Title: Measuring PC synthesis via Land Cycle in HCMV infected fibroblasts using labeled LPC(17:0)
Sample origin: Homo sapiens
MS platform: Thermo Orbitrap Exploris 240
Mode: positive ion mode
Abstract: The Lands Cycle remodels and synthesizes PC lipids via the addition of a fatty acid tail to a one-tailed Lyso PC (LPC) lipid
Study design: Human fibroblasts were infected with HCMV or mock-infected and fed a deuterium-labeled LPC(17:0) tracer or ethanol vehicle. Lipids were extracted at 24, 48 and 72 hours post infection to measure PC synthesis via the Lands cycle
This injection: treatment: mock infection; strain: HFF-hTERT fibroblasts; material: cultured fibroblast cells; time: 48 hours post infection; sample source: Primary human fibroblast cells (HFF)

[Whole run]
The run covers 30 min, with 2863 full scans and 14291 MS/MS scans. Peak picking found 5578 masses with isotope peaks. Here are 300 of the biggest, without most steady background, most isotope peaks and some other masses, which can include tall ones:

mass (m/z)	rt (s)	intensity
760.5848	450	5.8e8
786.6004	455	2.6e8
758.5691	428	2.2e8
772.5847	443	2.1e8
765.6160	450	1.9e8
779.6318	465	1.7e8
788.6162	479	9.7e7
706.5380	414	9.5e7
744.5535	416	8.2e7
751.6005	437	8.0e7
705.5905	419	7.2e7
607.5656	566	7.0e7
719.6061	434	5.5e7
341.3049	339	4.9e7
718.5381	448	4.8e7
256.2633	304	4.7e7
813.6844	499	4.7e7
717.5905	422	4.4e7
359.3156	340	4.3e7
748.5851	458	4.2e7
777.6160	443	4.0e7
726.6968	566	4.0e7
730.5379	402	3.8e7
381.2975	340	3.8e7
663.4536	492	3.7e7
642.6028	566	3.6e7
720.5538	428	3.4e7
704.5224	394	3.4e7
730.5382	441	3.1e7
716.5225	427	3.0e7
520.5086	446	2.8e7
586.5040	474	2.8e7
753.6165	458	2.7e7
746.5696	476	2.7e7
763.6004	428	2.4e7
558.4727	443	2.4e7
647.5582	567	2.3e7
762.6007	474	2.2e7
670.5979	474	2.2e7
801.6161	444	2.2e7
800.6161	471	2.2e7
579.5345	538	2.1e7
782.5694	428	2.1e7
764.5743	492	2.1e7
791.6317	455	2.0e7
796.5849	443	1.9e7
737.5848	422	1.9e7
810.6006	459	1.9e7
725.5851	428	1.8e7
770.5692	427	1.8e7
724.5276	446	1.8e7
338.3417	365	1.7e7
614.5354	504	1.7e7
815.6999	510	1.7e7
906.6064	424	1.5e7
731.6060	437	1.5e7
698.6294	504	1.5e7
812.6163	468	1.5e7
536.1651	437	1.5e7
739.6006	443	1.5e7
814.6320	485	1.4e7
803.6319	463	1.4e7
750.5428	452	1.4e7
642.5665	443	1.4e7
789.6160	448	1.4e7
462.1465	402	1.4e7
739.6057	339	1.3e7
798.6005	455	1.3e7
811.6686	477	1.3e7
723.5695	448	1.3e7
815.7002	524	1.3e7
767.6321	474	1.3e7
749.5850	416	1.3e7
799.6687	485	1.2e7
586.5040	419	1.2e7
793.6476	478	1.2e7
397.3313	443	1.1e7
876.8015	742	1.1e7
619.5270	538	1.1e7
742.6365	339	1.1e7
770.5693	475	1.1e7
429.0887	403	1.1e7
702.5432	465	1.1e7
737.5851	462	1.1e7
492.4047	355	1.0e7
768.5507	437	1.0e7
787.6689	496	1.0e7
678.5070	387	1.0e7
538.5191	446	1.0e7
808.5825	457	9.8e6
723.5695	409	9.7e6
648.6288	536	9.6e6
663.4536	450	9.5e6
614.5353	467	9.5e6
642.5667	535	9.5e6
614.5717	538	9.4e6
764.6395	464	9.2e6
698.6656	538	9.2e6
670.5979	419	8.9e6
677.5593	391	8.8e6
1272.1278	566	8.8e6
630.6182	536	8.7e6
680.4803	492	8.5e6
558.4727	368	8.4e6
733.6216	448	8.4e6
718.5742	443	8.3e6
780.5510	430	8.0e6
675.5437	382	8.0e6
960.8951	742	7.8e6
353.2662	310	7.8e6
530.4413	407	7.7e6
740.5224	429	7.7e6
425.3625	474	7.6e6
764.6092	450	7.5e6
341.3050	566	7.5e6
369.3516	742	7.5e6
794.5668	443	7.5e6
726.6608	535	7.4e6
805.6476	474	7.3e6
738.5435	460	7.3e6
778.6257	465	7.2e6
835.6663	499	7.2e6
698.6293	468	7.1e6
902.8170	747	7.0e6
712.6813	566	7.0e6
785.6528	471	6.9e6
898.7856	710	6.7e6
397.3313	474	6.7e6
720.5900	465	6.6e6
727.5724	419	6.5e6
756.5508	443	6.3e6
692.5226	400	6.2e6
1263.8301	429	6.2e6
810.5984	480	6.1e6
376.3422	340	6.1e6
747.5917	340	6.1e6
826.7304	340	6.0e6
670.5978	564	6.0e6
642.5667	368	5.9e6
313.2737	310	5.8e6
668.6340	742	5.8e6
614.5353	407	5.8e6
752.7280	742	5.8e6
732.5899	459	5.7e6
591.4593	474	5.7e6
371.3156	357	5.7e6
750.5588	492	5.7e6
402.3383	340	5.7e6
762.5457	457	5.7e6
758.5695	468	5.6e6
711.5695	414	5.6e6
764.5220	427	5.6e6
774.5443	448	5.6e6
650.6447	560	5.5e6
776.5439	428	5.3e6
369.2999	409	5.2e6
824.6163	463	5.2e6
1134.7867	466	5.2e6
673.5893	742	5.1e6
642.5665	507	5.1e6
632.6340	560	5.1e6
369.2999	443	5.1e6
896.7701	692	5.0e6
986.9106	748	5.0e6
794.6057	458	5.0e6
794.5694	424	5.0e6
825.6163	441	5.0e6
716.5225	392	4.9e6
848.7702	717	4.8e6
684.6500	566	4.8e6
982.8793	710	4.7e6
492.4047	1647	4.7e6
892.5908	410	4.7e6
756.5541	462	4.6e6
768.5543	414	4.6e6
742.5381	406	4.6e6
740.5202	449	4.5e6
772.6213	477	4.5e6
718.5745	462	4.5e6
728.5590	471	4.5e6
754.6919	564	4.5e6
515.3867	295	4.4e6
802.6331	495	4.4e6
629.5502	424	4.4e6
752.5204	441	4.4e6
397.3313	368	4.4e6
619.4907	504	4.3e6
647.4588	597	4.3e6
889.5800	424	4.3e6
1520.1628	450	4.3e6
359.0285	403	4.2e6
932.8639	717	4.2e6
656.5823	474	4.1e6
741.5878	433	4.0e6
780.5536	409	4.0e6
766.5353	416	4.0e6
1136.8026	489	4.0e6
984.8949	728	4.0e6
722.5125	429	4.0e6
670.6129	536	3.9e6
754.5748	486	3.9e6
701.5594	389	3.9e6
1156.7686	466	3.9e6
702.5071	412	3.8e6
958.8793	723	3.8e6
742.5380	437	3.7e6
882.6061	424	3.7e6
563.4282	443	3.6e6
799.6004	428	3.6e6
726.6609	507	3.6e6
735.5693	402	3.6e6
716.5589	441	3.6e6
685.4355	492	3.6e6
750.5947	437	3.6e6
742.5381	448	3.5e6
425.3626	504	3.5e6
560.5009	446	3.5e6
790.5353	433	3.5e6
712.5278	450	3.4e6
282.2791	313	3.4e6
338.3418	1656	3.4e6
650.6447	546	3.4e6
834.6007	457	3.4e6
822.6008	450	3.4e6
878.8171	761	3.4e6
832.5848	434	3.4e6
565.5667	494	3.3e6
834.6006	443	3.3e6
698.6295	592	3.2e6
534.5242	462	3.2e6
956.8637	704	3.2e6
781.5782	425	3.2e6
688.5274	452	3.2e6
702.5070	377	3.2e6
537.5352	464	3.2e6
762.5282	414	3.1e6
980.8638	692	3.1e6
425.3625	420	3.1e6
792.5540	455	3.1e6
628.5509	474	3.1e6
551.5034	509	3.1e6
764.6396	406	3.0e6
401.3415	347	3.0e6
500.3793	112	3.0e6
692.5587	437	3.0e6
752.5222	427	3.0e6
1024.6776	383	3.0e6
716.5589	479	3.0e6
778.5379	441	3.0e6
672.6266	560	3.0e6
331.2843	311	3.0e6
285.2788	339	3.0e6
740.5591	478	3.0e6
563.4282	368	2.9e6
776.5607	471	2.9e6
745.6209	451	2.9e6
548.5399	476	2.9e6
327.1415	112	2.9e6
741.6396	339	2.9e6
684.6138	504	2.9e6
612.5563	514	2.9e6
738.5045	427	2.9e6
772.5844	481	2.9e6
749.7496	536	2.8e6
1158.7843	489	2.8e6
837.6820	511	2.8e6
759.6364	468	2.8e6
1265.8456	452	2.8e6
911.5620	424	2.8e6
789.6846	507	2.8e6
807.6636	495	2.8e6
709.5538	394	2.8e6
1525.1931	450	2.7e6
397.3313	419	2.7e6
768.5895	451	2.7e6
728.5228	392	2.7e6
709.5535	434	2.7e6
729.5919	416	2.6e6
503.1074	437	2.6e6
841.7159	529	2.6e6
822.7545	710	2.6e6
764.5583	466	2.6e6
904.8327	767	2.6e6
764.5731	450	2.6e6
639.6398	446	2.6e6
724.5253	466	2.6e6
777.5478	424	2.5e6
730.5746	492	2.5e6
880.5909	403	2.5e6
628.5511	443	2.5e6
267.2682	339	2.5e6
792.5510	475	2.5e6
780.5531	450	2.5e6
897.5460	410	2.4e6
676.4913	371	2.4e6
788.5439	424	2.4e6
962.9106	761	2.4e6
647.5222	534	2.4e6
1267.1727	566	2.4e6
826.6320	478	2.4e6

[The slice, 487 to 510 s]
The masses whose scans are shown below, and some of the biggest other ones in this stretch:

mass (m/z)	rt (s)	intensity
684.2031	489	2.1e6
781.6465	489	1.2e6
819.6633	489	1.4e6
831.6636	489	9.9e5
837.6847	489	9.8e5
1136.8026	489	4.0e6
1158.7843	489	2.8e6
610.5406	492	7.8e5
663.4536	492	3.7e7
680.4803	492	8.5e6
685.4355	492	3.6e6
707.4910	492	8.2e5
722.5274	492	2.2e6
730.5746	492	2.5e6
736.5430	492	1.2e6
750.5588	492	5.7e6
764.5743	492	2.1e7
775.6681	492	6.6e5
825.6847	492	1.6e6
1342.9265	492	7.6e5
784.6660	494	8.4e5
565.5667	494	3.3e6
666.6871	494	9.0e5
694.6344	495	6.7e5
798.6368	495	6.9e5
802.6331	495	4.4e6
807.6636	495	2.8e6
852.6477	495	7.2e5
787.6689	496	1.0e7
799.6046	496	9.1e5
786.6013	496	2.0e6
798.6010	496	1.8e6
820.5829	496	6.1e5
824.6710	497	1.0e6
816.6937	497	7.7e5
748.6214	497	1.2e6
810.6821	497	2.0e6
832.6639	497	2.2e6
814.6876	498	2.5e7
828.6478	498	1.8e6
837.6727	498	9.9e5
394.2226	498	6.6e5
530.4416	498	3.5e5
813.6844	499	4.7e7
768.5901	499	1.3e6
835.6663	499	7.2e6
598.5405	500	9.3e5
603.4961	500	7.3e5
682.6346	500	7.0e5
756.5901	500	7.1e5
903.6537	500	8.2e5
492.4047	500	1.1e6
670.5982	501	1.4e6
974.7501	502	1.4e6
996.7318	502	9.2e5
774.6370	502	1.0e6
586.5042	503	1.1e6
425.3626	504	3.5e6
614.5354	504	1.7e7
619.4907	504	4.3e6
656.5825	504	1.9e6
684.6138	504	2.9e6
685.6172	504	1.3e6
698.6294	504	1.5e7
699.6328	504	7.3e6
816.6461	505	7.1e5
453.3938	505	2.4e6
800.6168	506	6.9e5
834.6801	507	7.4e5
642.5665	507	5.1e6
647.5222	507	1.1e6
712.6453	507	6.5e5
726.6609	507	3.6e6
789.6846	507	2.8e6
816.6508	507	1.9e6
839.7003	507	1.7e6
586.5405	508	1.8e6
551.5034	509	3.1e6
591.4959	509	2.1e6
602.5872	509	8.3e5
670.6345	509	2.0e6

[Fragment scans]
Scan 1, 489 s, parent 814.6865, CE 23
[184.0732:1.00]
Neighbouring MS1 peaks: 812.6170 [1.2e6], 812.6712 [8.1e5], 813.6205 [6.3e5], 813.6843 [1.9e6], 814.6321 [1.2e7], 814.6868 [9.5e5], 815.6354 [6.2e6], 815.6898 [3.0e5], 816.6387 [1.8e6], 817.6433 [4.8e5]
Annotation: Probably SM 42:2;O2, C47H93N2O6P, as [M+H]+. The selected precursor is its M+1 isotope peak. The spectrum may be mixed.

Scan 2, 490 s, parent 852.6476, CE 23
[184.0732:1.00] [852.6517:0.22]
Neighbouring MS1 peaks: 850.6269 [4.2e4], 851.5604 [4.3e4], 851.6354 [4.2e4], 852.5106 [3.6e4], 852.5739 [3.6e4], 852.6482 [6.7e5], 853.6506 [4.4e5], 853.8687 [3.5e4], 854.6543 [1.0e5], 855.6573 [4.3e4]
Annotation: Ion formula probably C49H91NO8P+.
Peak formulas, by exact mass: m/z 184.0732 C5H15NO4P+; m/z 852.6517 C49H91NO8P+ precursor

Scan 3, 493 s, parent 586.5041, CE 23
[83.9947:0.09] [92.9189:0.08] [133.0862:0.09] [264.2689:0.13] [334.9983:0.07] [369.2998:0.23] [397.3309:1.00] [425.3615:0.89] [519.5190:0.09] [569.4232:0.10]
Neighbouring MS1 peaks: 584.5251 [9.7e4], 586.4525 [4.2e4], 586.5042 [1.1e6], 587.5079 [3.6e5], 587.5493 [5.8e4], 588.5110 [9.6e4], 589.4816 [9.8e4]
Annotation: Likely formula C34H64O6 ([M+NH4]+, ion C34H68NO6+). Class: Glycerolipids.
Peak formulas, by exact mass: m/z 264.2689 C18H34N+; m/z 369.2998 C22H41O4+; m/z 397.3309 C24H45O4+; m/z 425.3615 C26H49O4+

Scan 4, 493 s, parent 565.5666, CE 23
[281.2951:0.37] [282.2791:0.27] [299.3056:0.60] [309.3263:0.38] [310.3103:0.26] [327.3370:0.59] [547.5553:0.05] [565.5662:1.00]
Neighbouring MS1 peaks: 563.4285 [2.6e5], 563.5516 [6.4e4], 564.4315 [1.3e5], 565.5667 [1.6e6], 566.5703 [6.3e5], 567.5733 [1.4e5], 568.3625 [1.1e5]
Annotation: The ion is C36H73N2O2+.
Peak formulas, by exact mass: m/z 281.2951 C18H37N2+; m/z 282.2791 C18H36NO+; m/z 299.3056 C18H39N2O+; m/z 309.3263 C20H41N2+; m/z 310.3103 C20H40NO+; m/z 327.3370 C20H43N2O+; m/z 547.5553 C36H71N2O+ (H2O lost); m/z 565.5662 C36H73N2O2+ precursor

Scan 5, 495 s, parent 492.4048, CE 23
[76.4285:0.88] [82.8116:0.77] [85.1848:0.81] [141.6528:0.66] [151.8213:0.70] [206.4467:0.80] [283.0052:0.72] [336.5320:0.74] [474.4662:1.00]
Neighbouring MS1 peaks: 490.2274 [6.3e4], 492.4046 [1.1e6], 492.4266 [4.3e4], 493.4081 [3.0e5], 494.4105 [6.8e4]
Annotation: Ion formula probably C30H54NO4+. This scan alone may not settle the call. Much of the strong signal is not assigned to this ion.

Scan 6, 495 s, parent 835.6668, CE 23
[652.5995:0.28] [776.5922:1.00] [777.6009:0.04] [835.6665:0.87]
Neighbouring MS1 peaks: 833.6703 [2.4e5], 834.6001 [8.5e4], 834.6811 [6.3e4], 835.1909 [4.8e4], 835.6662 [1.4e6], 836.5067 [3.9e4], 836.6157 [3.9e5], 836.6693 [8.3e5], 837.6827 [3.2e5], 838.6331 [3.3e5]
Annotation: [M+Na]+ of SM 42:2;O2, C47H93N2O6P.
Peak formulas, by exact mass: m/z 652.5995 C42H79NNaO2+; m/z 776.5922 C44H84NNaO6P+ (C3H9N lost); m/z 835.6665 C47H93N2NaO6P+ precursor

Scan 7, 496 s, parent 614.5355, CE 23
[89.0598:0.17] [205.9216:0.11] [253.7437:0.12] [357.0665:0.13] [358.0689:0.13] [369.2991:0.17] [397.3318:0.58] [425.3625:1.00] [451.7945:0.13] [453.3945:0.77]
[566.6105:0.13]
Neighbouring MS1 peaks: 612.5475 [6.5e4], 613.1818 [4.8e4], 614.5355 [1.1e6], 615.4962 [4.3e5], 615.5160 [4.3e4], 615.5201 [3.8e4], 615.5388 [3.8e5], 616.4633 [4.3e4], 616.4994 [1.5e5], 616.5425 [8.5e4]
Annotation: Likely formula C36H68O6 ([M+NH4]+, ion C36H72NO6+). Class: Glycerolipids.
Peak formulas, by exact mass: m/z 369.2991 C22H41O4+; m/z 397.3318 C24H45O4+; m/z 425.3625 C26H49O4+; m/z 453.3945 C28H53O4+

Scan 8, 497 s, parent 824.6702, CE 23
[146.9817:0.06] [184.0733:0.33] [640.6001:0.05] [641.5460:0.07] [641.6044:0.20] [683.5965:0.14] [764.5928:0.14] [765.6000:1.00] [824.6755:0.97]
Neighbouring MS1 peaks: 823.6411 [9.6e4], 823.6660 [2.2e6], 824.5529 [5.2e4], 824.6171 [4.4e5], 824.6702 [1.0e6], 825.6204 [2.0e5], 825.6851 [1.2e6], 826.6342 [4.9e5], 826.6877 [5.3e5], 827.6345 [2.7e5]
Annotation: Probably SM 41:1;O2, C46H93N2O6P, as [M+Na]+. The selected precursor is its M+1 isotope peak.

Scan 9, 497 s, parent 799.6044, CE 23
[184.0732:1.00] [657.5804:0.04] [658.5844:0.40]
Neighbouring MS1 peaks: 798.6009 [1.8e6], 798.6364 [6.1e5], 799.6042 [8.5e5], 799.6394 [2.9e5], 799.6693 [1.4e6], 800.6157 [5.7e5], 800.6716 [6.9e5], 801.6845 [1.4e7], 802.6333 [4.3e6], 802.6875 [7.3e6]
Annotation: The ion is C45H85NO8P+. Class: Glycerophospholipids. The selected precursor is its M+1 isotope peak. The spectrum may be mixed.

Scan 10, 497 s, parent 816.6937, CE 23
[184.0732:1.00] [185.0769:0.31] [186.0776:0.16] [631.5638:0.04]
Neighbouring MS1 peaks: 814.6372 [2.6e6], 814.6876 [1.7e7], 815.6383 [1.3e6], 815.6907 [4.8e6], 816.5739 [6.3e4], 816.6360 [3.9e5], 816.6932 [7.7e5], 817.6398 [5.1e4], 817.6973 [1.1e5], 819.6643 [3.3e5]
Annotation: Ion formula probably C46H95N3O6P+. Another ion of the same compound would help confirm this.
Peak formulas, by exact mass: m/z 184.0732 C5H15NO4P+

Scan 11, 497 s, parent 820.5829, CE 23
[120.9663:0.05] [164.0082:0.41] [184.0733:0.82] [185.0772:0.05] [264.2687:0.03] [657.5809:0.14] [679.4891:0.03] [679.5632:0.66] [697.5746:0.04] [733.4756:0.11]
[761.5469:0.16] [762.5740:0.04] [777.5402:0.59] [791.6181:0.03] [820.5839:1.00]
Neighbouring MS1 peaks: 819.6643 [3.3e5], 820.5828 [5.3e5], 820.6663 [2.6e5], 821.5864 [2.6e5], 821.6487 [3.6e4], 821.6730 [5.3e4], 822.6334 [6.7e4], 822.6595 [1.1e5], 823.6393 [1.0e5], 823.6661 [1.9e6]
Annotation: The ion is C45H84NNaO8P+. Class: Glycerophospholipids.
Peak formulas, by exact mass: m/z 164.0082 C2H8NNaO4P+; m/z 679.5632 C43H76NaO4+; m/z 733.4756 C40H71NaO8P+ (C5H13N lost); m/z 777.5402 C43H79NaO8P+ (C2H5N lost); m/z 820.5839 C45H84NNaO8P+ precursor

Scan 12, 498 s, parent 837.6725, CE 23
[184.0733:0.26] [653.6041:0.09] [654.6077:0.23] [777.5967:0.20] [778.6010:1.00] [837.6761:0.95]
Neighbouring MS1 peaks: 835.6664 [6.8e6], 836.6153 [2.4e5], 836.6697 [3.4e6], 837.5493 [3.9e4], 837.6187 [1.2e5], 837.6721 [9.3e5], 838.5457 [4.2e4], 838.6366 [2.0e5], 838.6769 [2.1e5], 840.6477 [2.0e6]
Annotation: Ion formula probably C47H93N2NaO6P+. The selected precursor is its M+2 isotope peak.

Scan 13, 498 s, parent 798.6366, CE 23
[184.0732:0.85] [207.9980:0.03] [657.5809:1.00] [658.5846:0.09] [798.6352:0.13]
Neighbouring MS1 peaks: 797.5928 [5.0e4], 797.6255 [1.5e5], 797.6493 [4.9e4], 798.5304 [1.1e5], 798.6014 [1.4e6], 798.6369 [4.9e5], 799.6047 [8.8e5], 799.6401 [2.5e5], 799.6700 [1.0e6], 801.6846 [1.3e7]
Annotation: Ion formula probably C46H89NO7P+. The spectrum may be mixed.
Peak formulas, by exact mass: m/z 184.0732 C5H15NO4P+; m/z 657.5809 C43H77O4+; m/z 798.6352 C46H89NO7P+ precursor

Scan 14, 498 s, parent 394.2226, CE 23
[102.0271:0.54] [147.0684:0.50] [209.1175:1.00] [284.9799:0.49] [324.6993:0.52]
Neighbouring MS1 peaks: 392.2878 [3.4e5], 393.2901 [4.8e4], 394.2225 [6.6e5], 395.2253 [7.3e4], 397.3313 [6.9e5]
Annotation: Ion formula probably C21H32NO6+. This scan alone may not settle the call.

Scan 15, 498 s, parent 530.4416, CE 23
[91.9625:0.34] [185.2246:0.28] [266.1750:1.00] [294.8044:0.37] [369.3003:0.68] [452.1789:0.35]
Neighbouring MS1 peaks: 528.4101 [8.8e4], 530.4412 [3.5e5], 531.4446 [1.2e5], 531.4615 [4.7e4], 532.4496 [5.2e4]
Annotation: Ion formula probably C30H60NO6+.
Peak formulas, by exact mass: m/z 266.1750 C15H24NO3+; m/z 369.3003 C22H41O4+

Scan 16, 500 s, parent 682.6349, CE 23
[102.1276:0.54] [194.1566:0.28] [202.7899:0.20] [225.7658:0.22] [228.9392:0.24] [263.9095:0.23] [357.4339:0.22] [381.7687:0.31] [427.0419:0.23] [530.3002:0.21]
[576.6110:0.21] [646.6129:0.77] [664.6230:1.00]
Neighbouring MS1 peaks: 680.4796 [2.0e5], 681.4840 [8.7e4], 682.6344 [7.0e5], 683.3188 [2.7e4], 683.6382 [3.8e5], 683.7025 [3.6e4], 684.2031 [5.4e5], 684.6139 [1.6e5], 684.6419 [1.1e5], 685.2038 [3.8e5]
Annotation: The ion is C42H84NO5+.

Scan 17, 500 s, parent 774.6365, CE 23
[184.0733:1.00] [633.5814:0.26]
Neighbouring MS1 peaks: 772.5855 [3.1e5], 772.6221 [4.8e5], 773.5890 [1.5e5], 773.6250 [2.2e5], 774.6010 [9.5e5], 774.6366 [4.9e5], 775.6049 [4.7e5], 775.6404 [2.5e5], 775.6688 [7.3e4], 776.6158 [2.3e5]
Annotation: [M+H]+ of PC O-36:1, C44H88NO7P.
Peak formulas, by exact mass: m/z 184.0733 C5H15NO4P+; m/z 633.5814 C41H77O4+

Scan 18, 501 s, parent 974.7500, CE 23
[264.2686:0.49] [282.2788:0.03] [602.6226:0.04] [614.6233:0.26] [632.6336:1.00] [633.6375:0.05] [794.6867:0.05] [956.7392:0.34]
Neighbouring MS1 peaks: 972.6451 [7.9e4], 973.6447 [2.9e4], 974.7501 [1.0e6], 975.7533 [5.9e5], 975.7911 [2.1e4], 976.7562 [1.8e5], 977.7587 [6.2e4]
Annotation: Hex2Cer 18:1;O2/24:0, C54H103NO13, [M+H]+ (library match). Belongs to dihexosylceramide.
Peak formulas, by exact mass: m/z 264.2686 C18H34N+; m/z 282.2788 C18H36NO+; m/z 602.6226 C41H80NO+; m/z 614.6233 C42H80NO+; m/z 632.6336 C42H82NO2+; m/z 794.6867 C48H92NO7+

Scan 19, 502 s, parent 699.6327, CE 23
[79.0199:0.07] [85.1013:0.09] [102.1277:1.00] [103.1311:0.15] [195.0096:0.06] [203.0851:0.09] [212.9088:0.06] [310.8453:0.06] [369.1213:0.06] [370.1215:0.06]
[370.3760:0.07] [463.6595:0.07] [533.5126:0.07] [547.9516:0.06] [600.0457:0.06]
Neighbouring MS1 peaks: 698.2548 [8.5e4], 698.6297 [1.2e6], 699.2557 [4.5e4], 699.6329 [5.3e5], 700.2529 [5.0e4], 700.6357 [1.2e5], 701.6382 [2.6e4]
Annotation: Ion formula probably C42H84NO6+. The selected precursor is its M+1 isotope peak.

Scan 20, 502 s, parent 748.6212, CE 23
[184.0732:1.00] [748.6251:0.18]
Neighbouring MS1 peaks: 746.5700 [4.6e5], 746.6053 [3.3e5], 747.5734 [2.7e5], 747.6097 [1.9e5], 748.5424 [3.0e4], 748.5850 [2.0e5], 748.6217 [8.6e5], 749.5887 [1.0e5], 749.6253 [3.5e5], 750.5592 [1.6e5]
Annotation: Probably PC O-34:0, C42H86NO7P, as [M+H]+.
Peak formulas, by exact mass: m/z 184.0732 C5H15NO4P+; m/z 748.6251 C42H87NO7P+ precursor

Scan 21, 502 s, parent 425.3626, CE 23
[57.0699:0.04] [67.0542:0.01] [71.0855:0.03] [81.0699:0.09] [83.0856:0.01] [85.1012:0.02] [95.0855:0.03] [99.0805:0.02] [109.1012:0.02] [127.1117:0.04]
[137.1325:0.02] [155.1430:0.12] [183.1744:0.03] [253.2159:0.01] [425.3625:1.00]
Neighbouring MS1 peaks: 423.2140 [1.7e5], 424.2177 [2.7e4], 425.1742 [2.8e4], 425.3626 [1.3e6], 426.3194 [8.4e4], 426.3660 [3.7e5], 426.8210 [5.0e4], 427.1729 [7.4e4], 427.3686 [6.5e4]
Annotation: Comes out with scan 7, which has this ion among its fragments, so it may be a piece formed before the scan. Going by this scan only: The ion is C26H49O4+. Possibly formed in the source.
Peak formulas, by exact mass: m/z 57.0699 C4H9+; m/z 67.0542 C5H7+; m/z 71.0855 C5H11+; m/z 81.0699 C6H9+; m/z 83.0856 C6H11+; m/z 85.1012 C6H13+; m/z 95.0855 C7H11+; m/z 99.0805 C6H11O+; m/z 109.1012 C8H13+; m/z 127.1117 C8H15O+; m/z 137.1325 C10H17+; m/z 155.1430 C10H19O+; m/z 183.1744 C12H23O+; m/z 253.2159 C16H29O2+; m/z 425.3625 C26H49O4+ precursor

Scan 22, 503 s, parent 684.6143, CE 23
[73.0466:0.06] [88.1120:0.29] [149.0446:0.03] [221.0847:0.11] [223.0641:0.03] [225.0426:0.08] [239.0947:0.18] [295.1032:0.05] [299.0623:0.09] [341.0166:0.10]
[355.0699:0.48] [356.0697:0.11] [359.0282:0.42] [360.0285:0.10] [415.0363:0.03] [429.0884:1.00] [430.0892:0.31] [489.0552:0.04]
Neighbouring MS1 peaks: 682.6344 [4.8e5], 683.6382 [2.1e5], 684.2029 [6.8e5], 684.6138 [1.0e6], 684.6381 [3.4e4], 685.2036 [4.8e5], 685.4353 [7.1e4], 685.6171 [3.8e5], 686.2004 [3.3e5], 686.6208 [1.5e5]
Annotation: Likely siloxane background ion. The spectrum may be mixed.

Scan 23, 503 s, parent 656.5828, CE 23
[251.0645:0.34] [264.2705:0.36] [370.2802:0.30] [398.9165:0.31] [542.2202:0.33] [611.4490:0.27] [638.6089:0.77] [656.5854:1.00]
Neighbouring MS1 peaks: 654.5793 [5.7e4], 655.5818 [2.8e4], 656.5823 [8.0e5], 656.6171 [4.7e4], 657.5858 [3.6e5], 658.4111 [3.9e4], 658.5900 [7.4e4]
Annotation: The ion is C39H78NO6+. This scan alone may not settle the call. Much of the strong signal is not assigned to this ion.

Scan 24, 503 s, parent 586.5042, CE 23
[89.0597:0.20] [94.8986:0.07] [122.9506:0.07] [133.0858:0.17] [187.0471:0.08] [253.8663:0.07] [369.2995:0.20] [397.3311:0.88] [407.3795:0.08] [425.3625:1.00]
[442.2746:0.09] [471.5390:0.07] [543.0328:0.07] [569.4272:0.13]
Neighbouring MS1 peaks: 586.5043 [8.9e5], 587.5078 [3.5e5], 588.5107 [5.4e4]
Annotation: Ion formula probably C34H68NO6+.
Peak formulas, by exact mass: m/z 369.2995 C22H41O4+; m/z 397.3311 C24H45O4+; m/z 425.3625 C26H49O4+

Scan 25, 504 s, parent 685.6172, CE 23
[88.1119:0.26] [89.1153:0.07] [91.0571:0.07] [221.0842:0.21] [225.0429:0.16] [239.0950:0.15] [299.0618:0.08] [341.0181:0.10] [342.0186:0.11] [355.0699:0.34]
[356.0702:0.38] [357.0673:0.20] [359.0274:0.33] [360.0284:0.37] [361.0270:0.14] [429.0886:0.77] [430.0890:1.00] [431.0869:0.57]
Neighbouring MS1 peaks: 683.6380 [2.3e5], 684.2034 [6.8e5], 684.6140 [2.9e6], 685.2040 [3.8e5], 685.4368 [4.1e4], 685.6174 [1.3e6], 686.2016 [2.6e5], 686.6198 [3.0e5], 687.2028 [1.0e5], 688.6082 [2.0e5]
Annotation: Not annotated.

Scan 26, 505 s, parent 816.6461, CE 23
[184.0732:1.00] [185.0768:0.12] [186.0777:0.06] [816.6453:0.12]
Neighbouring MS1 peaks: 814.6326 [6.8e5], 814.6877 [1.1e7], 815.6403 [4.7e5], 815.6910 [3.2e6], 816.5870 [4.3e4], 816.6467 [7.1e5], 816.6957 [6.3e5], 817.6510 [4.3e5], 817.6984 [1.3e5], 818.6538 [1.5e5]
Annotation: [M+H]+ of PC 38:1, C46H90NO8P (rule-based lipid annotation).
Peak formulas, by exact mass: m/z 184.0732 C5H15NO4P+; m/z 816.6453 C46H91NO8P+ precursor

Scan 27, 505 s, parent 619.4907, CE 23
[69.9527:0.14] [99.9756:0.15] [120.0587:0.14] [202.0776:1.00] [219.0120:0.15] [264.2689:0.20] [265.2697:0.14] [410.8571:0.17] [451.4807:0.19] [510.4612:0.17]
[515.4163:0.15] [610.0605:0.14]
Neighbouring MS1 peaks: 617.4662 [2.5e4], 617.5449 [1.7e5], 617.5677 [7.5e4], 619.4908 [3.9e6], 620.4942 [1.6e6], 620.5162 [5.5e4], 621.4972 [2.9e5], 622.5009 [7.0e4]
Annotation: Comes out with scan 7, and the two masses fit one molecule, C36H68O6, as [M+NH4]+ there and [M+Na]+ here. That would make the ion C36H68NaO6+.

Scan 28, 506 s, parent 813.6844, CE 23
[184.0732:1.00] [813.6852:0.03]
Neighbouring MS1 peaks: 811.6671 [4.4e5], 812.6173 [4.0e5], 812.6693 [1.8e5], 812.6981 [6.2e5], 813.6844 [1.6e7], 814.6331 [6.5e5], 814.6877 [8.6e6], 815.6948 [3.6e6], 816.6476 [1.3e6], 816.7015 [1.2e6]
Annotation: Elutes with scan 6, and the two masses fit one molecule, C47H93N2O6P, as [M+Na]+ there and [M+H]+ here. [M+H]+ of SM 42:2;O2, C47H93N2O6P.
Peak formulas, by exact mass: m/z 184.0732 C5H15NO4P+; m/z 813.6852 C47H94N2O6P+ precursor

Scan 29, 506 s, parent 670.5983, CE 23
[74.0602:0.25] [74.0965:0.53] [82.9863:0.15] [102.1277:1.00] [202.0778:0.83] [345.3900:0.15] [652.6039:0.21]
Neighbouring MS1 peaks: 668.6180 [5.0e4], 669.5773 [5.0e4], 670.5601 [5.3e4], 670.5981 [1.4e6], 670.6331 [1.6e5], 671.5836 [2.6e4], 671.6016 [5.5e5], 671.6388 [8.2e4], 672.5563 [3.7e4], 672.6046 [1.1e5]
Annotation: The ion is C40H80NO6+. Class: Glycerolipids. This scan alone may not settle the call.

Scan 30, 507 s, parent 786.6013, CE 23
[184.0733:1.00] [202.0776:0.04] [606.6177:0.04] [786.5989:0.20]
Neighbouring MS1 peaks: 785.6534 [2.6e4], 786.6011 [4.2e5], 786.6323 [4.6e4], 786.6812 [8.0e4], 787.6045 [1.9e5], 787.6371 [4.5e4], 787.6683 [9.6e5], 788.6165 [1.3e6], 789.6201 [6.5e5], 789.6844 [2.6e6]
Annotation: Lipid: PC 36:2 (C44H84NO8P, [M+H]+). Sum composition; the individual chains are not resolved.
Peak formulas, by exact mass: m/z 184.0733 C5H15NO4P+; m/z 786.5989 C44H85NO8P+ precursor

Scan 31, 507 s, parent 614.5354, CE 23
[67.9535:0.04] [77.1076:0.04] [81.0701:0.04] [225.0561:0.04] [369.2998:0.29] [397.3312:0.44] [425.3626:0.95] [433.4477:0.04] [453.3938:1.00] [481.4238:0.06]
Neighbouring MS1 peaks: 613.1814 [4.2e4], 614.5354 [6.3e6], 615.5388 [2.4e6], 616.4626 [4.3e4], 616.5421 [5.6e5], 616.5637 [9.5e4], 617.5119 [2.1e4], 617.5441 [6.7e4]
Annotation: Likely formula C36H68O6 ([M+NH4]+, ion C36H72NO6+). Class: Glycerolipids.
Peak formulas, by exact mass: m/z 81.0701 C6H9+; m/z 369.2998 C22H41O4+; m/z 397.3312 C24H45O4+; m/z 425.3626 C26H49O4+; m/z 453.3938 C28H53O4+; m/z 481.4238 C30H57O4+

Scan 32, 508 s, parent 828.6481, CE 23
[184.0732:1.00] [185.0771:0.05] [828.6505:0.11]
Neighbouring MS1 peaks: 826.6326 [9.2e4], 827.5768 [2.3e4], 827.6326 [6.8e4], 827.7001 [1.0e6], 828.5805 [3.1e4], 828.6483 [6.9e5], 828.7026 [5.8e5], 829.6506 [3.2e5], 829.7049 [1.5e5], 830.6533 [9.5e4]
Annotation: Likely formula C47H90NO8P ([M+H]+, ion C47H91NO8P+). Class: Glycerophospholipids.
Peak formulas, by exact mass: m/z 184.0732 C5H15NO4P+; m/z 828.6505 C47H91NO8P+ precursor

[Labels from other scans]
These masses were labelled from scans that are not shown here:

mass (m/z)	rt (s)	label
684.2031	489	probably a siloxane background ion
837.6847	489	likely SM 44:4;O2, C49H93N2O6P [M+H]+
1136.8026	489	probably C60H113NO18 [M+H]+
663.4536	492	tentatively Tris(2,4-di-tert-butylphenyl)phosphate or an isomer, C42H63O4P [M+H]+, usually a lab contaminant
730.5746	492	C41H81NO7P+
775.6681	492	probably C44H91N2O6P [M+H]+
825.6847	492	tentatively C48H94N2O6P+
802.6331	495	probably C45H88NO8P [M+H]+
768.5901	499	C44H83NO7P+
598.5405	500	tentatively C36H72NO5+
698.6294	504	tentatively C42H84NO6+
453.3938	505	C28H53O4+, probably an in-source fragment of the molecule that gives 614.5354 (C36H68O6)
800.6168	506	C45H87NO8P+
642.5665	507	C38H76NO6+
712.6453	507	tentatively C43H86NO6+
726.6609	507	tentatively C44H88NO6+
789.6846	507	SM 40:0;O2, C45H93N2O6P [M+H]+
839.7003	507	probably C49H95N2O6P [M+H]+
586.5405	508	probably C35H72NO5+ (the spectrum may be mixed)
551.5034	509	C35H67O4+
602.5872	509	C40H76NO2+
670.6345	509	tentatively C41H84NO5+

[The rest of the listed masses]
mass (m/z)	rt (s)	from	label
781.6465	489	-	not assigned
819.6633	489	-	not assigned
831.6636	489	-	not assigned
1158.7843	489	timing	probably [M+Na]+ of the molecule that gives 1136.8026 (C60H113NO18)
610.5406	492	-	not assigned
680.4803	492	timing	probably [M+NH4]+ of the molecule that gives 663.4536 (tentatively Tris(2,4-di-tert-butylphenyl)phosphate or an isomer), usually a lab contaminant
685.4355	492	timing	probably [M+Na]+ of the molecule that gives 663.4536 (tentatively Tris(2,4-di-tert-butylphenyl)phosphate or an isomer), usually a lab contaminant
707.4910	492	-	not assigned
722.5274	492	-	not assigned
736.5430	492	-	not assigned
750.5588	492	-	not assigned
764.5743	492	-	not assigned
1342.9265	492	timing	probably [2M+NH4]+ of the molecule that gives 663.4536 (tentatively Tris(2,4-di-tert-butylphenyl)phosphate or an isomer), usually a lab contaminant
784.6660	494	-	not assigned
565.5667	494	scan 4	C36H73N2O2+
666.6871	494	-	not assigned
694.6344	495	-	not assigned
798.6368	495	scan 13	tentatively C46H89NO7P+ (the spectrum may be mixed)
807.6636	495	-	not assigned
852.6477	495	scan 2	tentatively C49H91NO8P+
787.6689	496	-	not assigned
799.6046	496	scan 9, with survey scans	probably an isotope peak of 798.6010
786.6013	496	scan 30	PC 36:2, C44H84NO8P [M+H]+
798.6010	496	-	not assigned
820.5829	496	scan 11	C45H84NNaO8P+
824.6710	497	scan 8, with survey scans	probably an isotope peak of 823.6661
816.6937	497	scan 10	tentatively C46H95N3O6P+
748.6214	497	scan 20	likely PC O-34:0, C42H86NO7P [M+H]+
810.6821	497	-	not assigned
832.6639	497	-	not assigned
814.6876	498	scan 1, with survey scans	probably an isotope peak of 813.6844
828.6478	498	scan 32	probably C47H90NO8P [M+H]+
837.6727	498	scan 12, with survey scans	probably an isotope peak of 835.6663
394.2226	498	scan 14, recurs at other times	tentatively C21H32NO6+ (perhaps background, or a peak's tail)
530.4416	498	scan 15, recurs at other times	tentatively C30H60NO6+ (perhaps background, or a peak's tail)
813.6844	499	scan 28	SM 42:2;O2, C47H93N2O6P [M+H]+
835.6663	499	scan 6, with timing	probably [M+Na]+ of the molecule that gives 813.6844 (SM 42:2;O2)
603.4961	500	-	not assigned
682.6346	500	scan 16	probably C42H84NO5+
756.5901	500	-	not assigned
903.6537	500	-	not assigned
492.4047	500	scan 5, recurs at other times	tentatively C30H54NO4+ (the spectrum may be mixed) (perhaps background, or a peak's tail)
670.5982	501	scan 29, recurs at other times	probably C40H80NO6+ (perhaps background, or a peak's tail)
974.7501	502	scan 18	putatively Hex2Cer 18:1;O2/24:0, C54H103NO13 [M+H]+
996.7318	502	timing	probably [M+Na]+ of the molecule that gives 974.7501 (putatively Hex2Cer 18:1;O2/24:0)
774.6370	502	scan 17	PC O-36:1, C44H88NO7P [M+H]+
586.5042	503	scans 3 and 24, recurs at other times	probably C34H64O6 [M+NH4]+ (perhaps background, or a peak's tail)
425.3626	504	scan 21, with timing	C26H49O4+, probably an in-source fragment of the molecule that gives 614.5354 (C36H68O6)
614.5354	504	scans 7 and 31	probably C36H68O6 [M+NH4]+
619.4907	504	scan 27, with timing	probably [M+Na]+ of the molecule that gives 614.5354 (C36H68O6)
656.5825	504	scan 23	probably C39H78NO6+ (the spectrum may be mixed)
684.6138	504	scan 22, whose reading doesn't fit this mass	not assigned
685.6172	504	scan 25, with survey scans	probably an isotope peak of 684.6138
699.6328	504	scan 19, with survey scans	probably an isotope peak of 698.6294
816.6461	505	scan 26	PC 38:1, C46H90NO8P [M+H]+
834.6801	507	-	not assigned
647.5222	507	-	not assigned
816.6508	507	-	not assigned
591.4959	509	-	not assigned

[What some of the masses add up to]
- At 489 s, 2 masses probably come from one molecule, C60H113NO18: 1136.8026 [M+H]+ and 1158.7843 [M+Na]+.
- At 492 s, 4 masses probably come from one molecule, tentatively Tris(2,4-di-tert-butylphenyl)phosphate or an isomer (C42H63O4P), usually a lab contaminant: 663.4536 [M+H]+, 685.4355 [M+Na]+, 680.4803 [M+NH4]+ and 1342.9265 [2M+NH4]+.
- At 499 s, 2 masses probably come from one molecule, SM 42:2;O2 (C47H93N2O6P): 813.6844 [M+H]+ and 835.6663 [M+Na]+.
- At 502 s, 2 masses probably come from one molecule, putatively Hex2Cer 18:1;O2/24:0 (C54H103NO13): 974.7501 [M+H]+ and 996.7318 [M+Na]+.
- At 504 s, 4 masses probably come from one molecule, C36H68O6: 614.5354 [M+NH4]+, 619.4907 [M+Na]+, 425.3626 fragment and 453.3938 fragment.